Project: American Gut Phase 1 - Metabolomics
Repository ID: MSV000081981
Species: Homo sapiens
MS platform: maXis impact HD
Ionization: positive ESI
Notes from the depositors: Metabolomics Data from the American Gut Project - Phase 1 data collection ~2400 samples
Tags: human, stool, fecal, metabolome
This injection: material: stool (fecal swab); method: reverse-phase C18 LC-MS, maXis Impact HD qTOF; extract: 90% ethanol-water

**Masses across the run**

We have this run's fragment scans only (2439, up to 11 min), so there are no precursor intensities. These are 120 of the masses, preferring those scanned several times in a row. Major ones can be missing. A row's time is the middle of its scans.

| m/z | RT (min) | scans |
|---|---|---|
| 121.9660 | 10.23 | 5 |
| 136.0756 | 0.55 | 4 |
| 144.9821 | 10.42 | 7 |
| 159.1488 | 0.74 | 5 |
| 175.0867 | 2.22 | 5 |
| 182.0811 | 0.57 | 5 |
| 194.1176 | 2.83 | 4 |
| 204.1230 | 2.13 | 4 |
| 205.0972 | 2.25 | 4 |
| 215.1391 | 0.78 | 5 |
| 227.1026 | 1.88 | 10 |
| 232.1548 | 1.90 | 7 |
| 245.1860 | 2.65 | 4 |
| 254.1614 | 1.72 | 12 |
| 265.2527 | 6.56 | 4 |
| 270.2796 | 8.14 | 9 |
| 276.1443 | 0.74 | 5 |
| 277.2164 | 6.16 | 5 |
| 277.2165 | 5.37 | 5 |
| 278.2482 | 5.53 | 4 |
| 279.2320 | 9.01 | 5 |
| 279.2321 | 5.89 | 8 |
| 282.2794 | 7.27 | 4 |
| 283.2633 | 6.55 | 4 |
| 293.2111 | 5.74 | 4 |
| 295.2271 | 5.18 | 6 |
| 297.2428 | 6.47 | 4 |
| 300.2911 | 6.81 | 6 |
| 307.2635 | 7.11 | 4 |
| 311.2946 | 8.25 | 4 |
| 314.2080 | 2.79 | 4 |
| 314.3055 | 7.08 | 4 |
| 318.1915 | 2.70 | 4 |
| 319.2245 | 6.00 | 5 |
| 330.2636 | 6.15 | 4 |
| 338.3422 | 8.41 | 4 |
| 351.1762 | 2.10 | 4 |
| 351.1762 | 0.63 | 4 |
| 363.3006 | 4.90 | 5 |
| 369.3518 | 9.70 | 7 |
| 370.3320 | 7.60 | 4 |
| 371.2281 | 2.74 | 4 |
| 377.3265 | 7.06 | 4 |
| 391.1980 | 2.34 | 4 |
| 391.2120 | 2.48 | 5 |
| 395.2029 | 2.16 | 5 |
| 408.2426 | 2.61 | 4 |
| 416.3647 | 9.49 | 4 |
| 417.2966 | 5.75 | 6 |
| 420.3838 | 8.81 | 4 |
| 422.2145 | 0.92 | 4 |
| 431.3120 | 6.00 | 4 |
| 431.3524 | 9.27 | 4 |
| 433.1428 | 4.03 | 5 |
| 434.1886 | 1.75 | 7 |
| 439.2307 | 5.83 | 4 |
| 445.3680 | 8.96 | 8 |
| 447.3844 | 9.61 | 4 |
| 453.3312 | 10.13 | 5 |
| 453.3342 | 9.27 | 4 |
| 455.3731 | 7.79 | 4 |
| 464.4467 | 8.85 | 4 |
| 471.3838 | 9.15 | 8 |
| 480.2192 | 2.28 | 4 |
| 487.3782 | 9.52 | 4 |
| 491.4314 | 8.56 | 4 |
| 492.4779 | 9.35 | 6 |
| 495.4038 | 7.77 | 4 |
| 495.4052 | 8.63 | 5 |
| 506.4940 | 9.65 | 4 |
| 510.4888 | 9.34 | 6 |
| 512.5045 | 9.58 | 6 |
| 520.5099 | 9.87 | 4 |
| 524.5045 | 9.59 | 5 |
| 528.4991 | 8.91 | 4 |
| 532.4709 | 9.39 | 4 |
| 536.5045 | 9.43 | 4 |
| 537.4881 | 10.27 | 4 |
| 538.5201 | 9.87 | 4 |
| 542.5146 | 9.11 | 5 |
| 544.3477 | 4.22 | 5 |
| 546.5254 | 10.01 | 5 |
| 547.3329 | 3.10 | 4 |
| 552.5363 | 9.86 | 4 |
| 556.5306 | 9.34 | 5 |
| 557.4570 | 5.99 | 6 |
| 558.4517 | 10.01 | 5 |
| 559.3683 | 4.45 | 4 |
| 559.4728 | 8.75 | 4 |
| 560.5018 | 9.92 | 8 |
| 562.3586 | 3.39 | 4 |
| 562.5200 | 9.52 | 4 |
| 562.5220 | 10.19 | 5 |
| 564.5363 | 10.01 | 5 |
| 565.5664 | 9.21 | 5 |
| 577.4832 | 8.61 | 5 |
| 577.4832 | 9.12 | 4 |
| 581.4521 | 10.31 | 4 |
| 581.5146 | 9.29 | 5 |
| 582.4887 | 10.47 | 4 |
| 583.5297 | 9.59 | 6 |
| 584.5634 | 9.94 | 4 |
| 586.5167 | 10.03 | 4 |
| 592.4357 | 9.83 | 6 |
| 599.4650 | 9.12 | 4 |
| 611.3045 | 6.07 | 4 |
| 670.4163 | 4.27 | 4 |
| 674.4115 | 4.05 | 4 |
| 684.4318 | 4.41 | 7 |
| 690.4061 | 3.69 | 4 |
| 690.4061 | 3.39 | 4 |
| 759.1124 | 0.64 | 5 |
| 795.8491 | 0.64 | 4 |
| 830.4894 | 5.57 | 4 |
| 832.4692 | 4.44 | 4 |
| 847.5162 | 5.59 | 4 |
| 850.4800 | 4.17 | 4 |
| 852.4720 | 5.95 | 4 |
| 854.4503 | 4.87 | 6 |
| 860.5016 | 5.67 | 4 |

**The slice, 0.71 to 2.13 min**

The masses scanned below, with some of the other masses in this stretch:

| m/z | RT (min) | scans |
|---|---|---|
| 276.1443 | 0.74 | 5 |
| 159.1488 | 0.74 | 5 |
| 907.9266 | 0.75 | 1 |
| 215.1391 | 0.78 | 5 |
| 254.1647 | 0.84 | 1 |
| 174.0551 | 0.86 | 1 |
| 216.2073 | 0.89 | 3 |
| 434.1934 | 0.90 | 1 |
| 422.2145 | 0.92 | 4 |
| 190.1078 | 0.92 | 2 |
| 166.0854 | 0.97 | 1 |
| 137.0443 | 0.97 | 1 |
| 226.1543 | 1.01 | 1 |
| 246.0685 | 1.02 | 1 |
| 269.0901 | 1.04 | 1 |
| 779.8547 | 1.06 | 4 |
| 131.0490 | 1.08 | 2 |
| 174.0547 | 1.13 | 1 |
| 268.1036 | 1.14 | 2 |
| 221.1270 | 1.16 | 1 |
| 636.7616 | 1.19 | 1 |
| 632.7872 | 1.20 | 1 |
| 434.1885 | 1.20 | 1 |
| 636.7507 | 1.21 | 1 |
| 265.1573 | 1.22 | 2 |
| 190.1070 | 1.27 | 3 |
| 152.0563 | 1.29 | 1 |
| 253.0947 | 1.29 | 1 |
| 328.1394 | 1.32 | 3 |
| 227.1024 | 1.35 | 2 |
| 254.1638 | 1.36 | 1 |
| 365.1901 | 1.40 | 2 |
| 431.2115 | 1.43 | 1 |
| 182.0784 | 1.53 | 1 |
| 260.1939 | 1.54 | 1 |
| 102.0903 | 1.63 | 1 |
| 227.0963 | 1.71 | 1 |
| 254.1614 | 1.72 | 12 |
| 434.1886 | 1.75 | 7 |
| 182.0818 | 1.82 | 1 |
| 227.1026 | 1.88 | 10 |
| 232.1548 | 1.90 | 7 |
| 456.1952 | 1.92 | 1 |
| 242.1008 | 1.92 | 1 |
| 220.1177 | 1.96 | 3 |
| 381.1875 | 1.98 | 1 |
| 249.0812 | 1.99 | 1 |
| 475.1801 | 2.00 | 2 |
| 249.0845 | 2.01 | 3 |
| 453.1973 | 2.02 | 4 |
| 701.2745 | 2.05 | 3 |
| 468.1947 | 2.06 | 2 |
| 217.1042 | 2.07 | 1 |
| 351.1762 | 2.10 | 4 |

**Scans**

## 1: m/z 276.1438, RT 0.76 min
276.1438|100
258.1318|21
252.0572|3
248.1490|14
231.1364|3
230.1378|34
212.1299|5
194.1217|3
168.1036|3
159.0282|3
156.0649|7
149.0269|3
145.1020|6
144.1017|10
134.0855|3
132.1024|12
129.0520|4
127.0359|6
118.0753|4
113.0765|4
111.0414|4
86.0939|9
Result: Composition C12H22NO6+; not identified further. Likely class: Carboxylic acids and derivatives.
Assigned peaks:
- 132.1024 = C6H14NO2+
- 144.1017 = C7H14NO2+
- 156.0649 = C7H10NO3+
- 159.0282 = C6H7O5+
- 230.1378 = C11H20NO4+ (CH2O2 lost)
- 248.1490 = C11H22NO5+ (CO lost)
- 276.1438 = C12H22NO6+ (precursor)

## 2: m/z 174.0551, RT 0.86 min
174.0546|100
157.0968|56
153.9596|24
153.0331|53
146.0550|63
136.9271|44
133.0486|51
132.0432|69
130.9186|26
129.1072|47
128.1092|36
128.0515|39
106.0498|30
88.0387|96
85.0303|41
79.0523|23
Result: C10H8NO2+; most likely C10H7NO2 as [M+H]+. No structure assigned.

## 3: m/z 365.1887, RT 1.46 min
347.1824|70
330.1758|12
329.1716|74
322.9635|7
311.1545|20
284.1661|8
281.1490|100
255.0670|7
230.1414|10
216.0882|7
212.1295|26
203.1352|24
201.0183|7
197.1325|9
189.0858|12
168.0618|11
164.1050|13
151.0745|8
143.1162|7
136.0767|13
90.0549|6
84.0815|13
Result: Neutral losses: C6H10O5 to 203.1352. Low-mass fragments fit 90.0549 C3H8NO2+.

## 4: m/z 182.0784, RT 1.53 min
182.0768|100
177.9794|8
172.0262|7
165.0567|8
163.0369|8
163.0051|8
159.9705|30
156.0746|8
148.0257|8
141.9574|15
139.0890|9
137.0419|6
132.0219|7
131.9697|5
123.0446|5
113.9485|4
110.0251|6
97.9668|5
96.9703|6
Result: Reads as inorganic or metal-containing ion. This scan alone may not settle the call.

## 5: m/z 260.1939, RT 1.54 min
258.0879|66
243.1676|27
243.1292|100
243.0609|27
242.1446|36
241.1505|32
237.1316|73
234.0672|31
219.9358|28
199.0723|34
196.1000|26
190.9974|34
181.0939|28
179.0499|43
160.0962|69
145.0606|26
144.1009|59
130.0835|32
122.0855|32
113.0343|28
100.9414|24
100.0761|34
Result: Neutral losses: NH3 to 243.1676.

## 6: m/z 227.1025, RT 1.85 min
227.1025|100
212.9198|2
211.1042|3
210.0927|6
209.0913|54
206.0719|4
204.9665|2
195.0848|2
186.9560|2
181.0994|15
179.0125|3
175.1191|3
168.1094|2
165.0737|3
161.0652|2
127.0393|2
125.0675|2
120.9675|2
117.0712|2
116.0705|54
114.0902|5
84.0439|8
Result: Tentatively Cyclo(Pro-Glu), O=C(O)CCC1NC(=O)C2CCCN2C1=O or a related isomer (C10H14N2O4, [M+H]+). Likely class: Carboxylic acids and derivatives. This scan alone may not settle the call.
Assigned peaks:
- 84.0439 = C4H6NO+
- 114.0902 = C6H12NO+
- 116.0705 = C5H10NO2+
- 127.0393 = C6H7O3+
- 209.0913 = C10H13N2O3+ (H2O lost)
- 227.1025 = C10H15N2O4+ (precursor)

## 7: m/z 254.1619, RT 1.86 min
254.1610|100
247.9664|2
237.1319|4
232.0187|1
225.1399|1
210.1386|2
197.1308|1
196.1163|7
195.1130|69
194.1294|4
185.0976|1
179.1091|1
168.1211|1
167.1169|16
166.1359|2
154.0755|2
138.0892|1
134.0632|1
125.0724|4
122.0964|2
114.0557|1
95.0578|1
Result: Tentatively Verpacamide A, NC(N)=NCCCC1NC(=O)C2CCCN2C1=O or a related isomer (C11H19N5O2, [M+H]+). Likely class: Carboxylic acids and derivatives. This scan alone may not settle the call.
Assigned peaks:
- 167.1169 = C9H15N2O+ (C2H5N3O lost)
- 195.1130 = C10H15N2O2+ (CH5N3 lost)
- 254.1610 = C11H20N5O2+ (precursor)

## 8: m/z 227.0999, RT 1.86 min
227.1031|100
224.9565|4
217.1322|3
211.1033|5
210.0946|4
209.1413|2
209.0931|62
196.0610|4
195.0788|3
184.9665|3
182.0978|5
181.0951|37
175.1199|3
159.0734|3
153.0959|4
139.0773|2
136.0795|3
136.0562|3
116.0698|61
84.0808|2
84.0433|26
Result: Neutral losses: CH2O2 to 181.0951. Low-mass fragments fit 116.0698 C5H10NO2+.

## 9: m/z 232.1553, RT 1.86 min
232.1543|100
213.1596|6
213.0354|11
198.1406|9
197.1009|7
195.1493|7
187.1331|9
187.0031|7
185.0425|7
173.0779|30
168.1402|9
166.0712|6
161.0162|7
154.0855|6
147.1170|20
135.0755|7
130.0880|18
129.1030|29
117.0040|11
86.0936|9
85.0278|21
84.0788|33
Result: Composition C11H22NO4+; not identified further. This scan alone may not settle the call.

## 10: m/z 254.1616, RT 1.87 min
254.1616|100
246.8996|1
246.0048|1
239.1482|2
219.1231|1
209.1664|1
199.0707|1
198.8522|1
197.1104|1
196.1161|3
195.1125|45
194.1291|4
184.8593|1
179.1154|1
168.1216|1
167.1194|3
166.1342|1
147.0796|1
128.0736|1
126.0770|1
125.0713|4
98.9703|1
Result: Tentatively Verpacamide A, NC(N)=NCCCC1NC(=O)C2CCCN2C1=O or a related isomer (C11H19N5O2, [M+H]+). Likely class: Carboxylic acids and derivatives. This scan alone may not settle the call.
Assigned peaks:
- 125.0713 = C6H9N2O+
- 194.1291 = C10H16N3O+ (CH4N2O lost)
- 195.1125 = C10H15N2O2+ (CH5N3 lost)
- 254.1616 = C11H20N5O2+ (precursor)

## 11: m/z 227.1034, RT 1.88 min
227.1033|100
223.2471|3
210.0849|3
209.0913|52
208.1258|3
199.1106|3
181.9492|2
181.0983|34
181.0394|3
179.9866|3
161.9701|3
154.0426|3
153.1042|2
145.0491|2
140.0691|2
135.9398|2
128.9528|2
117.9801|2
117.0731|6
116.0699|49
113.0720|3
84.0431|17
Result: Tentatively Cyclo(Pro-Glu), O=C(O)CCC1NC(=O)C2CCCN2C1=O or a related isomer (C10H14N2O4, [M+H]+). This scan alone may not settle the call.
Assigned peaks:
- 116.0699 = C5H10NO2+
- 145.0491 = C6H9O4+ (C4H6N2 lost)
- 209.0913 = C10H13N2O3+ (H2O lost)
- 227.1033 = C10H15N2O4+ (precursor)

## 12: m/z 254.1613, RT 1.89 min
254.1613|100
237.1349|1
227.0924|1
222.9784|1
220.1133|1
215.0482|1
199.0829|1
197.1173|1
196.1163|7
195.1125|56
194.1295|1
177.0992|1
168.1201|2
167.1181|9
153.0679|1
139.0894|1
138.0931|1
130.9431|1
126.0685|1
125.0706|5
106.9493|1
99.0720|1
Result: Tentatively Verpacamide A, NC(N)=NCCCC1NC(=O)C2CCCN2C1=O or a related isomer (C11H19N5O2, [M+H]+). Likely class: Carboxylic acids and derivatives. This scan alone may not settle the call.
Assigned peaks:
- 125.0706 = C6H9N2O+
- 167.1181 = C9H15N2O+ (C2H5N3O lost)
- 195.1125 = C10H15N2O2+ (CH5N3 lost)
- 254.1613 = C11H20N5O2+ (precursor)

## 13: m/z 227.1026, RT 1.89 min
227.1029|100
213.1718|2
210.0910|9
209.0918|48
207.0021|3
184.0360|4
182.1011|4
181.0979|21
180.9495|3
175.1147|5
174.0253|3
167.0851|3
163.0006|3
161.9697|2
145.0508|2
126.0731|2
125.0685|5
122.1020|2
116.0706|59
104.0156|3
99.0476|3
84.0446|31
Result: Tentatively Cyclo(Pro-Glu), O=C(O)CCC1NC(=O)C2CCCN2C1=O or a related isomer (C10H14N2O4, [M+H]+). Likely class: Carboxylic acids and derivatives. This scan alone may not settle the call.
Assigned peaks:
- 84.0446 = C4H6NO+
- 116.0706 = C5H10NO2+
- 209.0918 = C10H13N2O3+ (H2O lost)
- 227.1029 = C10H15N2O4+ (precursor)

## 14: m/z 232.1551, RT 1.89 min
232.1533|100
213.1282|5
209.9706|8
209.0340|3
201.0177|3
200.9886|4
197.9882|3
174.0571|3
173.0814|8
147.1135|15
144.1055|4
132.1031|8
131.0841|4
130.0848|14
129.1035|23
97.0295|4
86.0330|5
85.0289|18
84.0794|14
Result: Composition C11H22NO4+; not identified further. This scan alone may not settle the call.

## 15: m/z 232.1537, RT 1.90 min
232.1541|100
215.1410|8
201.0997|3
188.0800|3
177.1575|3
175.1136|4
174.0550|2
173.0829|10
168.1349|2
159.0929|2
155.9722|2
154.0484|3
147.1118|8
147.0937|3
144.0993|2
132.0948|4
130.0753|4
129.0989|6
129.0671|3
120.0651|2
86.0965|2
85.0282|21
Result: Composition C11H22NO4+; not identified further. This scan alone may not settle the call.

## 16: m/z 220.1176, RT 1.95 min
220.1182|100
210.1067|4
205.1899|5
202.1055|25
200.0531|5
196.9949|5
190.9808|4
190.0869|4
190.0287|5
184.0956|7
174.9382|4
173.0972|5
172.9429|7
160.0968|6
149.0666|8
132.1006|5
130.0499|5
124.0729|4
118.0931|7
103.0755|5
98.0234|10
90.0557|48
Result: [M+H]+ of C9H17NO5; best candidate, uncertain: pantothenic acid, CC(C)(CO)C(O)C(=O)NCCC(=O)O.
Assigned peaks:
- 90.0557 = C3H8NO2+
- 98.0234 = C4H4NO2+
- 103.0755 = C5H11O2+
- 130.0499 = C5H8NO3+ (C4H10O2 lost)
- 160.0968 = C7H14NO3+ (C2H4O2 lost)
- 184.0956 = C9H14NO3+ (2 H2O lost)
- 220.1182 = C9H18NO5+ (precursor)
Candidates for C9H17NO5 [M+H]+, with the chance of each:
- pantothenic acid, CC(C)(CO)C(O)C(=O)NCCC(=O)O: 56%
- none of these: 44%

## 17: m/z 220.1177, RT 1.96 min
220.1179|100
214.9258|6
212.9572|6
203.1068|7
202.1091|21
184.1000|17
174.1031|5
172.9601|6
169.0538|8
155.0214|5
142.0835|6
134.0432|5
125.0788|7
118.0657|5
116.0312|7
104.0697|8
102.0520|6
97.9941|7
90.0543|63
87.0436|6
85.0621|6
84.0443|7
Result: C9H18NO5+; most likely C9H17NO5 as [M+H]+. No structure assigned.
Assigned peaks:
- 84.0443 = C4H6NO+
- 87.0436 = C4H7O2+
- 90.0543 = C3H8NO2+
- 104.0697 = C4H10NO2+
- 118.0657 = C8H8N+
- 220.1179 = C9H18NO5+ (precursor)
Candidates for C9H17NO5 [M+H]+, with the chance of each:
- pantothenic acid, CC(C)(CO)C(O)C(=O)NCCC(=O)O: 36%
- none of these: 64%

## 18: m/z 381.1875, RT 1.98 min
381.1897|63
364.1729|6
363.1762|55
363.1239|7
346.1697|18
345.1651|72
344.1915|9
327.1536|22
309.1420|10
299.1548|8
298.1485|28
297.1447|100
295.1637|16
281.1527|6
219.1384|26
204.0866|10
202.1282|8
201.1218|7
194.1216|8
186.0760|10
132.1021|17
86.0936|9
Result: Neutral losses: H2O to 363.1762, 2 H2O to 345.1651. Low-mass fragments fit 132.1021 C6H14NO2+. Ranked ion formulas (unconfirmed): C15H29N2O9+, score 0.50.

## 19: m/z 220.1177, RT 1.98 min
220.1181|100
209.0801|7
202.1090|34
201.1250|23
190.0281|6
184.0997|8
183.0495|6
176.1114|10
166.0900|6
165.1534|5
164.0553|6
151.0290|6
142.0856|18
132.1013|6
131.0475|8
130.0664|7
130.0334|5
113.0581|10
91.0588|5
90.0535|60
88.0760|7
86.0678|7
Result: C9H18NO5+; most likely C9H17NO5 as [M+H]+. No structure assigned.

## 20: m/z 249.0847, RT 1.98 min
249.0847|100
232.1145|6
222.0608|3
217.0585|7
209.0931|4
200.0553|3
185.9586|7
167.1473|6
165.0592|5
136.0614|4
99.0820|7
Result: Composition C10H14N2NaO4+; not identified further. This ion alone may not settle the call.

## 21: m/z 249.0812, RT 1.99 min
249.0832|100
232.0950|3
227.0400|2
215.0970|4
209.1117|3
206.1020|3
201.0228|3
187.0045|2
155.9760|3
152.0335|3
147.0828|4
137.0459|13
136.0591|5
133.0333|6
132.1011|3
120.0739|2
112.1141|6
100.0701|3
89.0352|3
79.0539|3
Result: Low-mass fragments fit 137.0459 C5H5N4O+.

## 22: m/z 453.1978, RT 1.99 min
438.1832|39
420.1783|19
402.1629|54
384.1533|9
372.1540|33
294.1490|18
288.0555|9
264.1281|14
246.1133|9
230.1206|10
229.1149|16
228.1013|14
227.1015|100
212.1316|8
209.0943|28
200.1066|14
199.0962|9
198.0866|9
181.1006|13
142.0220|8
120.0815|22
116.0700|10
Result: Ion formula probably C20H29N4O8+. This ion alone may not settle the call.
Assigned peaks:
- 116.0700 = C5H10NO2+
- 120.0815 = C8H10N+
- 181.1006 = C14H13+
- 198.0866 = C8H12N3O3+
- 199.0962 = C10H15O4+
- 200.1066 = C13H14NO+
- 209.0943 = C13H11N3+•
- 227.1015 = C10H15N2O4+
- 228.1013 = C14H14NO2+
- 294.1490 = C19H20NO2+
- 372.1540 = C19H22N3O5+

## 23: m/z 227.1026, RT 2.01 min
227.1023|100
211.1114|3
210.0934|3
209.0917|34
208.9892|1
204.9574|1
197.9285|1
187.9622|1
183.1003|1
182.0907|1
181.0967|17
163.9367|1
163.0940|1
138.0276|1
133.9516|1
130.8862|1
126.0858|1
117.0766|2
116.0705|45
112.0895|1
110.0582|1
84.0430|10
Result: Tentatively PyroGlu-Pro, O=C1CCC(C(=O)N2CCCC2C(=O)O)N1 or a related isomer (C10H14N2O4, [M+H]+). Likely class: Carboxylic acids and derivatives. This scan alone may not settle the call.
Assigned peaks:
- 116.0705 = C5H10NO2+
- 181.0967 = C9H13N2O2+ (CH2O2 lost)
- 209.0917 = C10H13N2O3+ (H2O lost)
- 227.1023 = C10H15N2O4+ (precursor)
Candidates for C10H14N2O4 [M+H]+, with the chance of each:
- PyroGlu-Pro, O=C1CCC(C(=O)N2CCCC2C(=O)O)N1: 18%
- CC1=NC(C(=O)N2CCCC2C(=O)O)CO1: 5%
- none of these: 77%

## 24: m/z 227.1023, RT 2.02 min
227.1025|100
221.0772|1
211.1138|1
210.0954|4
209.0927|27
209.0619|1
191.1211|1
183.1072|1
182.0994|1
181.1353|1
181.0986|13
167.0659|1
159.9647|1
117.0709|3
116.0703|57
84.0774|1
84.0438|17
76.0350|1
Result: Tentatively PyroGlu-Pro, O=C1CCC(C(=O)N2CCCC2C(=O)O)N1 or a related isomer (C10H14N2O4, [M+H]+). Likely class: Carboxylic acids and derivatives. This scan alone may not settle the call.
Assigned peaks:
- 84.0438 = C4H6NO+
- 116.0703 = C5H10NO2+
- 227.1025 = C10H15N2O4+ (precursor)
Candidates for C10H14N2O4 [M+H]+, with the chance of each:
- PyroGlu-Pro, O=C1CCC(C(=O)N2CCCC2C(=O)O)N1: 18%
- CC1=NC(C(=O)N2CCCC2C(=O)O)CO1: 5%
- none of these: 77%

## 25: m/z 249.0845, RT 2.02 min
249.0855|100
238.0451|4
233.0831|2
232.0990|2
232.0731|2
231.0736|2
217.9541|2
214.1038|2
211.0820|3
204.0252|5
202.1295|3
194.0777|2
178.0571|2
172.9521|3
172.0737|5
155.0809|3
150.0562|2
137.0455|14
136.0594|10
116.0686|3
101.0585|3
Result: Composition C10H14N2NaO4+; not identified further. This ion alone may not settle the call.

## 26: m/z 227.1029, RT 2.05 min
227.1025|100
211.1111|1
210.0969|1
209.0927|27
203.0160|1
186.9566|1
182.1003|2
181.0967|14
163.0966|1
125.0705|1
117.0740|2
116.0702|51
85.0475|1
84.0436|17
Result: Tentatively PyroGlu-Pro, O=C1CCC(C(=O)N2CCCC2C(=O)O)N1 or a related isomer (C10H14N2O4, [M+H]+). Likely class: Carboxylic acids and derivatives.
Assigned peaks:
- 84.0436 = C4H6NO+
- 116.0702 = C5H10NO2+
- 181.0967 = C9H13N2O2+ (CH2O2 lost)
- 227.1025 = C10H15N2O4+ (precursor)

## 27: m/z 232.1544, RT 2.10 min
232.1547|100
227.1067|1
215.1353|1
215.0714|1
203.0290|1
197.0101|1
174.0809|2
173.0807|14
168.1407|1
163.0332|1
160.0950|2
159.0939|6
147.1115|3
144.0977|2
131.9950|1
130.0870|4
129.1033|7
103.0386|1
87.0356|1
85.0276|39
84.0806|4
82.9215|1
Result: Composition C11H22NO4+; not identified further.
Assigned peaks:
- 84.0806 = C5H10N+
- 85.0276 = C4H5O2+
- 173.0807 = C8H13O4+ (C3H9N lost)
- 232.1547 = C11H22NO4+ (precursor)

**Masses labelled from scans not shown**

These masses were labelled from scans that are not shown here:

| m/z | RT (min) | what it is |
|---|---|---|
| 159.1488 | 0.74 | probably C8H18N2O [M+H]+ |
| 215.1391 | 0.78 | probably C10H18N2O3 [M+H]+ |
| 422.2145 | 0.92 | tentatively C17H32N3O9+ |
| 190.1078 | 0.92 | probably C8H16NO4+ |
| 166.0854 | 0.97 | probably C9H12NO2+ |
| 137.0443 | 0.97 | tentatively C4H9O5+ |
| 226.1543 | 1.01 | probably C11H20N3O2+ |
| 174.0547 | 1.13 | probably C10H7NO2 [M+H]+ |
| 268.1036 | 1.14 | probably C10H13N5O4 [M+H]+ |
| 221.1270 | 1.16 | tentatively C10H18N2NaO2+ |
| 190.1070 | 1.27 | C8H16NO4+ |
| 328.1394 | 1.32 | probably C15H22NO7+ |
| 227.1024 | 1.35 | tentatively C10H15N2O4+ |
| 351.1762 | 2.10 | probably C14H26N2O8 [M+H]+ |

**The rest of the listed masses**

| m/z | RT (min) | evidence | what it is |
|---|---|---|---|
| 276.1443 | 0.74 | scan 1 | C12H22NO6+ |
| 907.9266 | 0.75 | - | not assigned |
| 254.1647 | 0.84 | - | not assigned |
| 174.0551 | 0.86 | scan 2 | probably C10H7NO2 [M+H]+ |
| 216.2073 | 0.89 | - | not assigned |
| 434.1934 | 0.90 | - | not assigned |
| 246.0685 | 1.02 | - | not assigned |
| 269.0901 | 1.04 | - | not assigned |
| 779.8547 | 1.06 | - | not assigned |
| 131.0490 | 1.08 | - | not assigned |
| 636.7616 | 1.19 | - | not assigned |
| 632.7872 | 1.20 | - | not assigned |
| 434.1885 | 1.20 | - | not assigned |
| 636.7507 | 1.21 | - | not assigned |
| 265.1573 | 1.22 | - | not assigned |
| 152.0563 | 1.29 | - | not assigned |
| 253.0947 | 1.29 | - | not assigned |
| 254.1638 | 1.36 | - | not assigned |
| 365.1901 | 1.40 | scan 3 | not assigned |
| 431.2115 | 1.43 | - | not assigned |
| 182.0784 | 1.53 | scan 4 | probably an inorganic or metal-containing ion |
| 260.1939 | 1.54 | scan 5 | not assigned |
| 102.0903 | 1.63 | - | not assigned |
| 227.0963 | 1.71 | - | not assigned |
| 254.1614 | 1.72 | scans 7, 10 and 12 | tentatively Verpacamide A or an isomer, C11H19N5O2 [M+H]+ |
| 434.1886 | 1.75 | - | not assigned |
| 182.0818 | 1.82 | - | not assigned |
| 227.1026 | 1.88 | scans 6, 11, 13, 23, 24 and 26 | tentatively Cyclo(Pro-Glu) or an isomer, C10H14N2O4 [M+H]+ |
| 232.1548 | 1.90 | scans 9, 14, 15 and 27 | probably C11H22NO4+ |
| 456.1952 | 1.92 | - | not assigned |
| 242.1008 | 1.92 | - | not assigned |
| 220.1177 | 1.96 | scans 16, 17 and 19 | tentatively pantothenic acid, C9H17NO5 [M+H]+ |
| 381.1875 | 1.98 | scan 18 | not assigned |
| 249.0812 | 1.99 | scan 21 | not assigned |
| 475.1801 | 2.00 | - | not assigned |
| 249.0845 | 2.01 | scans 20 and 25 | probably C10H14N2NaO4+ |
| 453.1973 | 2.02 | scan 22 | tentatively C20H29N4O8+ |
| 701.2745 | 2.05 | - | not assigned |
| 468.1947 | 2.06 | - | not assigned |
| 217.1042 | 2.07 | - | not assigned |